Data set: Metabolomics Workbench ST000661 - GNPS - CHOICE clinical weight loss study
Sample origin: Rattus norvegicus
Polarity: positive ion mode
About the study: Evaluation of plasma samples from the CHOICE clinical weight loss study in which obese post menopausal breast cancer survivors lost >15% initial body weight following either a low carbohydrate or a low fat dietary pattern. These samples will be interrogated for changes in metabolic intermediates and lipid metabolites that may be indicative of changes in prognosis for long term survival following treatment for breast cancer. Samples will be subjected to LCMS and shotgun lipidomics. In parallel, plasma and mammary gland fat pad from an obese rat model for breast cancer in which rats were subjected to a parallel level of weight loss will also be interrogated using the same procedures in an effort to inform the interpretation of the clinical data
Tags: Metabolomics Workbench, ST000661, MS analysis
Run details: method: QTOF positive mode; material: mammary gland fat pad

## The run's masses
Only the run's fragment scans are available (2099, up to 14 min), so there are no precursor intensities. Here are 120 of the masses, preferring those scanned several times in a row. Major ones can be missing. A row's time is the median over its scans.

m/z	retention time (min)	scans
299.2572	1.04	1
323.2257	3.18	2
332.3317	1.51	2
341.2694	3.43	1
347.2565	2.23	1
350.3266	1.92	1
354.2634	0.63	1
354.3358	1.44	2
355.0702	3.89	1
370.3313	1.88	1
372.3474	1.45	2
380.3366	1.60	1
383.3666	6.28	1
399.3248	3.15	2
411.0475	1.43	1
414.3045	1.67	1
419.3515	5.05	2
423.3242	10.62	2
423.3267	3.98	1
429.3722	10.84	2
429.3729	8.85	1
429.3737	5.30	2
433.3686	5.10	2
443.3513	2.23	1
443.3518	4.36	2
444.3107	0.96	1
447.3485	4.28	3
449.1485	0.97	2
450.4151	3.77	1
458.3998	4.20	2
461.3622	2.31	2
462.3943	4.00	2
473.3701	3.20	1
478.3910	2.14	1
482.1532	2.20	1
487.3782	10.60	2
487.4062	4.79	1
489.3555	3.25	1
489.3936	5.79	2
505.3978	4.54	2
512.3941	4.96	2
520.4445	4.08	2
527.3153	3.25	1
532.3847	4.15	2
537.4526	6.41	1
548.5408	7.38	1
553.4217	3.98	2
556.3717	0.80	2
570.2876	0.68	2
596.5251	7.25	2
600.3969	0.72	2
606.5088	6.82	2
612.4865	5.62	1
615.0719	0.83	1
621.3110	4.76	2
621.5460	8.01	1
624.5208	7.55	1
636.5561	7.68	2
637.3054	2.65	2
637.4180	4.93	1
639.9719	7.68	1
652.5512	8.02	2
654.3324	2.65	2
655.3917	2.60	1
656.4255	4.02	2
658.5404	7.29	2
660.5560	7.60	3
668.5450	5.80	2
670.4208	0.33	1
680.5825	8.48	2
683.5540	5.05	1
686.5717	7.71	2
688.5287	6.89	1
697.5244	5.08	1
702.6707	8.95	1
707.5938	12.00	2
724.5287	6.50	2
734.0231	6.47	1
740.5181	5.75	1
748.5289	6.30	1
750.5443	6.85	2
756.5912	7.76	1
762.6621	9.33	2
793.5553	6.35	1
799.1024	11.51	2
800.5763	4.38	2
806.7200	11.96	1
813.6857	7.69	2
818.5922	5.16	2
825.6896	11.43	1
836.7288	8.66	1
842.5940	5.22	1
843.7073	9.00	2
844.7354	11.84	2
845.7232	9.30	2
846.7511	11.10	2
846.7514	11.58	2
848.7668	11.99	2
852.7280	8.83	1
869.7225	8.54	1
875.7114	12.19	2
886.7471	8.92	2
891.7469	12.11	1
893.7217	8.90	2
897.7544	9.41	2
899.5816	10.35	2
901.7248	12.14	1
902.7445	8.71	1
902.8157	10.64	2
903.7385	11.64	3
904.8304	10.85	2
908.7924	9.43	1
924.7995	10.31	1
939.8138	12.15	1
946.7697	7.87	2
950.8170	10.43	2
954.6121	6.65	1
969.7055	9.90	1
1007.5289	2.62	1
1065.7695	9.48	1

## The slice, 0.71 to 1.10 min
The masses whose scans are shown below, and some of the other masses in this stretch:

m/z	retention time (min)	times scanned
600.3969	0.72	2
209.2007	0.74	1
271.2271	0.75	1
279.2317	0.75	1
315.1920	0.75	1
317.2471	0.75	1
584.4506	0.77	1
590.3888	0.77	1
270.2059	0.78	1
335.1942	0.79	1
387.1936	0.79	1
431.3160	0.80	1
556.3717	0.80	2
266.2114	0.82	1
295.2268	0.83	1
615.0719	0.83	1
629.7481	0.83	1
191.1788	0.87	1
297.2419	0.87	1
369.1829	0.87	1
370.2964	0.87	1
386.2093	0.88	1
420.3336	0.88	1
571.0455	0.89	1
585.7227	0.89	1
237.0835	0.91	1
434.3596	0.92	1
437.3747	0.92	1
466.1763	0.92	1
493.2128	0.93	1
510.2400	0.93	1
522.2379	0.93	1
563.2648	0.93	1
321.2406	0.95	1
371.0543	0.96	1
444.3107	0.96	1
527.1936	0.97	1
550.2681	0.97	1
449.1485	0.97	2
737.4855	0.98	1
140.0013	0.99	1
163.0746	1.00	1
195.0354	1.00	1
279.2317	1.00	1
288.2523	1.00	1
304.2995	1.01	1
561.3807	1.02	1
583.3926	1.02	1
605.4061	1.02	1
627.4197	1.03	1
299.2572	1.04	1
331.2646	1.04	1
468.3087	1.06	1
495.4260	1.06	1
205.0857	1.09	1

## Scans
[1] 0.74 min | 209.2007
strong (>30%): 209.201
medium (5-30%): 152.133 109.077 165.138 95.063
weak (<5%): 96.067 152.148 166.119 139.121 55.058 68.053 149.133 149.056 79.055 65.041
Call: Tentative composition C13H25N2+. This scan alone may not settle the call.

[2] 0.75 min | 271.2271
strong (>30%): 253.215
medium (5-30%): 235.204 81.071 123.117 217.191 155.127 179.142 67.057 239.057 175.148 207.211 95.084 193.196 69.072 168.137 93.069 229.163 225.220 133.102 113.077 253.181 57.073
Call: Candidate ion formulas, none certain: C16H31O3+ 0.95. Assuming C16H31O3+: fragment formulas: 253.215 C16H29O2+, 235.204 C16H27O+, 81.071 C6H9+.

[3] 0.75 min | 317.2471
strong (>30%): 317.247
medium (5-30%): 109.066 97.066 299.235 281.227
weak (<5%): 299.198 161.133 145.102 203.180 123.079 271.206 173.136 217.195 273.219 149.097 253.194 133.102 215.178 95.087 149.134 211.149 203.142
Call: Mass differences fit 2 H2O to 281.227, C2H6O to 271.206. [M+H]+ of C21H32O2; a weak lead is 20-hydroxypregn-4-en-3-one, CC(O)C1CCC2C3CCC4=CC(=O)CCC4(C)C3CCC12C or something close to it. Likely class: Steroids and steroid derivatives.
Ranked candidates for C21H32O2 [M+H]+: 20-hydroxypregn-4-en-3-one, CC(O)C1CCC2C3CCC4=CC(=O)CCC4(C)C3CCC12C (41%); Calusterone, CC1CC2=CC(=O)CCC2(C)C2CCC3(C)C(CCC3(C)O)C12 (14%); CCCC12CCC3C(CCC4=CC(=O)CCC43C)C1CCC2O (5%); Ethyltestosterone, CCC1(O)CCC2C3CCC4=CC(=O)CCC4(C)C3CCC21C (5%); CCC1CC(O)C2(C)CCC3C(CCC4=CC(=O)CCC43C)C12 (4%); none of these (31%)

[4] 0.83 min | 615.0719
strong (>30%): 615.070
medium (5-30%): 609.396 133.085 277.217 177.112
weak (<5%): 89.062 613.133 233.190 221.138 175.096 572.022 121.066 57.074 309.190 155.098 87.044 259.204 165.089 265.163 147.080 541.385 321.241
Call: Small ions: 121.066 C8H9O+, 87.044 C4H7O2+.

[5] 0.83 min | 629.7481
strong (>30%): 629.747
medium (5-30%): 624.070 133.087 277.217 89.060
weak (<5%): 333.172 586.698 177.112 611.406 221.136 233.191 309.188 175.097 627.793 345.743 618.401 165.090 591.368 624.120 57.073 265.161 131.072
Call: Small ions: 133.087 C6H13O3+, 89.060 C4H9O2+. Commonly read as 133.087 (polyethylene glycol unit), 89.060 (polyethylene glycol unit), though other structures fit.

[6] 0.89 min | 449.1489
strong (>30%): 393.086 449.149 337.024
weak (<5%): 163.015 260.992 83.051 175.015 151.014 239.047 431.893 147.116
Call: Mass differences fit C4H8 to 393.086. Candidate ion formulas, none certain: C20H25N4O6S+ 0.20; C28H21N2O4+ 0.18.

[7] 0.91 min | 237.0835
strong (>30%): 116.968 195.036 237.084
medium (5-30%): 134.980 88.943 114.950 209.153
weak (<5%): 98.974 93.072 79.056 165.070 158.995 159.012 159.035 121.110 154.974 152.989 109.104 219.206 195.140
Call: Reads as inorganic or metal-containing ion.

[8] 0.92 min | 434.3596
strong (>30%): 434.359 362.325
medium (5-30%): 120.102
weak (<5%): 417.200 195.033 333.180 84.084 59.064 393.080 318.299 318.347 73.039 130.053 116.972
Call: Small ions: 120.102 C5H14NO2+. Candidate ion formulas, none certain: C22H48N3O5+ 0.18.

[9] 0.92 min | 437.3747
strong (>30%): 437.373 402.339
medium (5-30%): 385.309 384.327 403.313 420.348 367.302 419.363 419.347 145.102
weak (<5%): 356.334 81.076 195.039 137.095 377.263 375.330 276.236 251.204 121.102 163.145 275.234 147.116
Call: Mass differences fit NH3 to 420.348, H2O to 419.363, H2O + NH3 to 402.339. Tentative composition C26H49N2O3+. This scan alone may not settle the call.

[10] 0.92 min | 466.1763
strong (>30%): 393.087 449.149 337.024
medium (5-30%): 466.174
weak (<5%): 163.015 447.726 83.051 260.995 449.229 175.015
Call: Mass differences fit NH3 to 449.149. Candidate ion formulas, none certain: C28H24N3O4+ 0.68; C23H29N3NaO4S+ 0.15.

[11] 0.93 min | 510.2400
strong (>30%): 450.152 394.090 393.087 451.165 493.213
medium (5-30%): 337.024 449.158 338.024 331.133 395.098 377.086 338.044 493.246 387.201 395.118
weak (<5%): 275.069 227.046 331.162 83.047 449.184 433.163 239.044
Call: Mass differences fit NH3 to 493.213, C3H9N to 451.165. Tentative composition C22H42NO8P2+. This scan alone may not settle the call. Much of the strong signal is not assigned to this ion.

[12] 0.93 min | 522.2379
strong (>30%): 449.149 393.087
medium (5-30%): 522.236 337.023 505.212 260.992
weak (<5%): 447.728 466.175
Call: Candidate ion formulas, none certain: C23H40NO10S+ 0.39.

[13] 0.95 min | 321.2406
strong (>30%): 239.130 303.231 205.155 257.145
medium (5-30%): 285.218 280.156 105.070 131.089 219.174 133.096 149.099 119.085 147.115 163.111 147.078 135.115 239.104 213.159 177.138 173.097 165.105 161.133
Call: Mass differences fit H2O to 303.231. Small ions: 119.085 C9H11+, 105.070 C8H9+.

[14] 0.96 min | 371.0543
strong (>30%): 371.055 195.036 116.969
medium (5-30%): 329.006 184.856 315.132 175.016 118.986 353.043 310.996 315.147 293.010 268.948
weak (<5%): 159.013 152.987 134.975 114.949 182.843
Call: Reads as metal adduct ion.

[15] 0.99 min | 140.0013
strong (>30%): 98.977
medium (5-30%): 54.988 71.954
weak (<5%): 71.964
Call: Reads as inorganic or metal-containing ion.

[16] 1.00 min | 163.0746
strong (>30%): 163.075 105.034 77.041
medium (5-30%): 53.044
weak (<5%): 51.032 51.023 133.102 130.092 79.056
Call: Ion C10H11O2+, likely [M+H]+ of C10H10O2; structure open. This scan alone may not settle the call.
Ranked candidates for C10H10O2 [M+H]+: Benzoylacetone, CC(=O)CC(=O)c1ccccc1 (25%); 1-(7-methoxycyclohepta-1,3,4,6-tetraen-1-yl)ethanone, COC1=CC=C=CC=C1C(C)=O (14%); [6-(2-methoxyethenyl)cyclohexa-2,4-dien-1-ylidene]methanone, COC=CC1C=CC=CC1=C=O (13%); none of these (48%)

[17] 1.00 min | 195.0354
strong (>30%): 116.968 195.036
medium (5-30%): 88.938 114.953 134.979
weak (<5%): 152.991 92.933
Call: Reads as inorganic or metal-containing ion.

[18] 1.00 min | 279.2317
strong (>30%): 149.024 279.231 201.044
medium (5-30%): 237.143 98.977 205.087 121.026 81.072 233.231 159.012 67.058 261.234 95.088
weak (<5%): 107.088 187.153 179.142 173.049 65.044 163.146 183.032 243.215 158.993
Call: The ion is C18H31O2+. This scan alone may not settle the call. Much of the strong signal is not assigned to this ion.

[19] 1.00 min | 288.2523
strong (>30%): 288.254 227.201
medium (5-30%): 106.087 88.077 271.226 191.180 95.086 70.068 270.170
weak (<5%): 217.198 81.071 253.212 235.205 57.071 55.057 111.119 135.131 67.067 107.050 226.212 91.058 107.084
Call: Mass differences fit NH3 to 271.226. Peaks explained: 271.226 C16H31O3+, 227.201 C14H27O2+, 191.180 C14H23+, 106.087 C4H12NO2+, 95.086 C7H11+, 81.071 C6H9+. [M+H]+ of C16H33NO3; probably Lauryl diethanolamide, CCCCCCCCCCCC(=O)N(CCO)CCO or a near isomer. Likely class: Fatty Acyls.

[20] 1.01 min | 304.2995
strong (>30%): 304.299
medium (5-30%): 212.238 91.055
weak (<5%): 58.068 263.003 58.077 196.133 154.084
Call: [M]+ of C21H38N: Benzododecinium, CCCCCCCCCCCC[N+](C)(C)Cc1ccccc1, or an isomer much like it. Likely class: Benzene and substituted derivatives.

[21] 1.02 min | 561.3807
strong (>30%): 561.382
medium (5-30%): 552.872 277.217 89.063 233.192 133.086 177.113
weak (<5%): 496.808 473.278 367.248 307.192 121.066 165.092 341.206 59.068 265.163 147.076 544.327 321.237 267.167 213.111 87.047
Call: Small ions: 147.076 C5H11N2O3+, 121.066 C8H9O+.

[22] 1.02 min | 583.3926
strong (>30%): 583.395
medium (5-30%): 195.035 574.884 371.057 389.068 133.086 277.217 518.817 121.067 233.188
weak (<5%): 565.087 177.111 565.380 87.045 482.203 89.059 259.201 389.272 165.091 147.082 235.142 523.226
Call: Mass differences fit H2O to 565.380. Small ions: 89.059 C4H9O2+.

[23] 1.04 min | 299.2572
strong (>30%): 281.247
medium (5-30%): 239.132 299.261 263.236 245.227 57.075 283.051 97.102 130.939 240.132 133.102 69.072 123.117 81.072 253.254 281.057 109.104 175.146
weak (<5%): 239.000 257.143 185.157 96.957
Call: Mass differences fit H2O to 281.247, 2 H2O to 263.236, 3 H2O to 245.227. The ion is C18H35O3+. This scan alone may not settle the call.
Ranked candidates for C18H34O3 [M+H]+: 10-Oxooctadecanoic acid, CCCCCCCCC(=O)CCCCCCCCC(=O)O (17%); 12-Oxooctadecanoic acid, CCCCCCC(=O)CCCCCCCCCCC(=O)O (9%); 9-Oxooctadecanoic acid, CCCCCCCCCC(=O)CCCCCCCC(=O)O (4%); 11-Oxooctadecanoic acid, CCCCCCCC(=O)CCCCCCCCCC(=O)O (3%); none of these (67%)

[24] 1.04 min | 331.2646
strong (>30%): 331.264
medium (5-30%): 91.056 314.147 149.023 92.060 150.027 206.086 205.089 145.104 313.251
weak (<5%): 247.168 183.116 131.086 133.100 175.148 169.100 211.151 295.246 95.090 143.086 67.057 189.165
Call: Tentative composition C22H35O2+. This scan alone may not settle the call.

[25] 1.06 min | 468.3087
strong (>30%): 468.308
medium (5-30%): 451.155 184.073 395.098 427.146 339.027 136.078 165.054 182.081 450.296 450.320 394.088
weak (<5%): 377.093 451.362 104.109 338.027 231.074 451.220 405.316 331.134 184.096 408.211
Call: Peaks explained: 450.296 C22H45NO6P+, 184.073 C5H15NO4P+, 182.081 C9H12NO3+, 165.054 C9H9O3+. Tentative composition C22H47NO7P+.

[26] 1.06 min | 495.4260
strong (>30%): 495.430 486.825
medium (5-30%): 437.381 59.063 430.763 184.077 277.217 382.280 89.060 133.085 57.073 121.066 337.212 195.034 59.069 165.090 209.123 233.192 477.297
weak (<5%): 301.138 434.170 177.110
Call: Small ions: 121.066 C8H9O+, 89.060 C4H9O2+. Commonly read as 89.060 (polyethylene glycol unit), though other structures fit.

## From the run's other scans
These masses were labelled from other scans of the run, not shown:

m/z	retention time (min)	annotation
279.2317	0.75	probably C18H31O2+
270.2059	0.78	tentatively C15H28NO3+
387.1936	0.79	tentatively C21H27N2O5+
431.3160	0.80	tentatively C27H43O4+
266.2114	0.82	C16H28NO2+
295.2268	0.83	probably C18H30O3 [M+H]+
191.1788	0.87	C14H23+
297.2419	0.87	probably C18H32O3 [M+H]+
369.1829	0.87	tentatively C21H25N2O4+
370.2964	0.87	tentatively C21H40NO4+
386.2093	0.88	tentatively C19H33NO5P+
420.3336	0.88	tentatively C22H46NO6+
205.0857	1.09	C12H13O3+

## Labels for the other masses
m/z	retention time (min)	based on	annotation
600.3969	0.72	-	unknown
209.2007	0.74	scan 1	tentatively C13H25N2+
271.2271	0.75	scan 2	unknown
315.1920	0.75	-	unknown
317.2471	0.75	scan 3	tentatively 20-hydroxypregn-4-en-3-one or an isomer, C21H32O2 [M+H]+
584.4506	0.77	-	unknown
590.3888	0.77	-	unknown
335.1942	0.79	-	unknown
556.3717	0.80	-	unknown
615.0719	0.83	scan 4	unknown
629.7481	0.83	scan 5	unknown
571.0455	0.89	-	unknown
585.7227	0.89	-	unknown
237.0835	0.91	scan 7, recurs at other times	probably an inorganic or metal-containing ion (perhaps background, or a peak's tail)
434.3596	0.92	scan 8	unknown
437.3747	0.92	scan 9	tentatively C26H49N2O3+
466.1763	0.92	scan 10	unknown
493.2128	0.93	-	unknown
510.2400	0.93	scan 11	tentatively C22H42NO8P2+ (the spectrum may be mixed)
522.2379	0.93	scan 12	unknown
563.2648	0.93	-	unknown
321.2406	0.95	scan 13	unknown
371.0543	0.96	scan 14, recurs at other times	probably a metal adduct ion (perhaps background, or a peak's tail)
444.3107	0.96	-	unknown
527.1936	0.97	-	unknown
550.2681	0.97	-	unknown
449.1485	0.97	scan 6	unknown
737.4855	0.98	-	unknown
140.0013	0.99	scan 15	probably an inorganic or metal-containing ion
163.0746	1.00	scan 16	probably C10H10O2 [M+H]+
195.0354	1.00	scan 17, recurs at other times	probably an inorganic or metal-containing ion (perhaps background, or a peak's tail)
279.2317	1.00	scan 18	probably C18H31O2+ (the spectrum may be mixed)
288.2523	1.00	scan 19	likely Lauryl diethanolamide or an isomer, C16H33NO3 [M+H]+, usually a lab contaminant
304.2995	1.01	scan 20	Benzododecinium or an isomer, C21H38N [M]+, usually a lab contaminant
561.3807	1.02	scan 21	unknown
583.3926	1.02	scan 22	unknown
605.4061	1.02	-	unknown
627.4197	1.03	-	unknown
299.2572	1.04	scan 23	probably C18H35O3+
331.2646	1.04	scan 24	tentatively C22H35O2+
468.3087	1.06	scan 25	tentatively C22H47NO7P+
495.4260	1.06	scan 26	unknown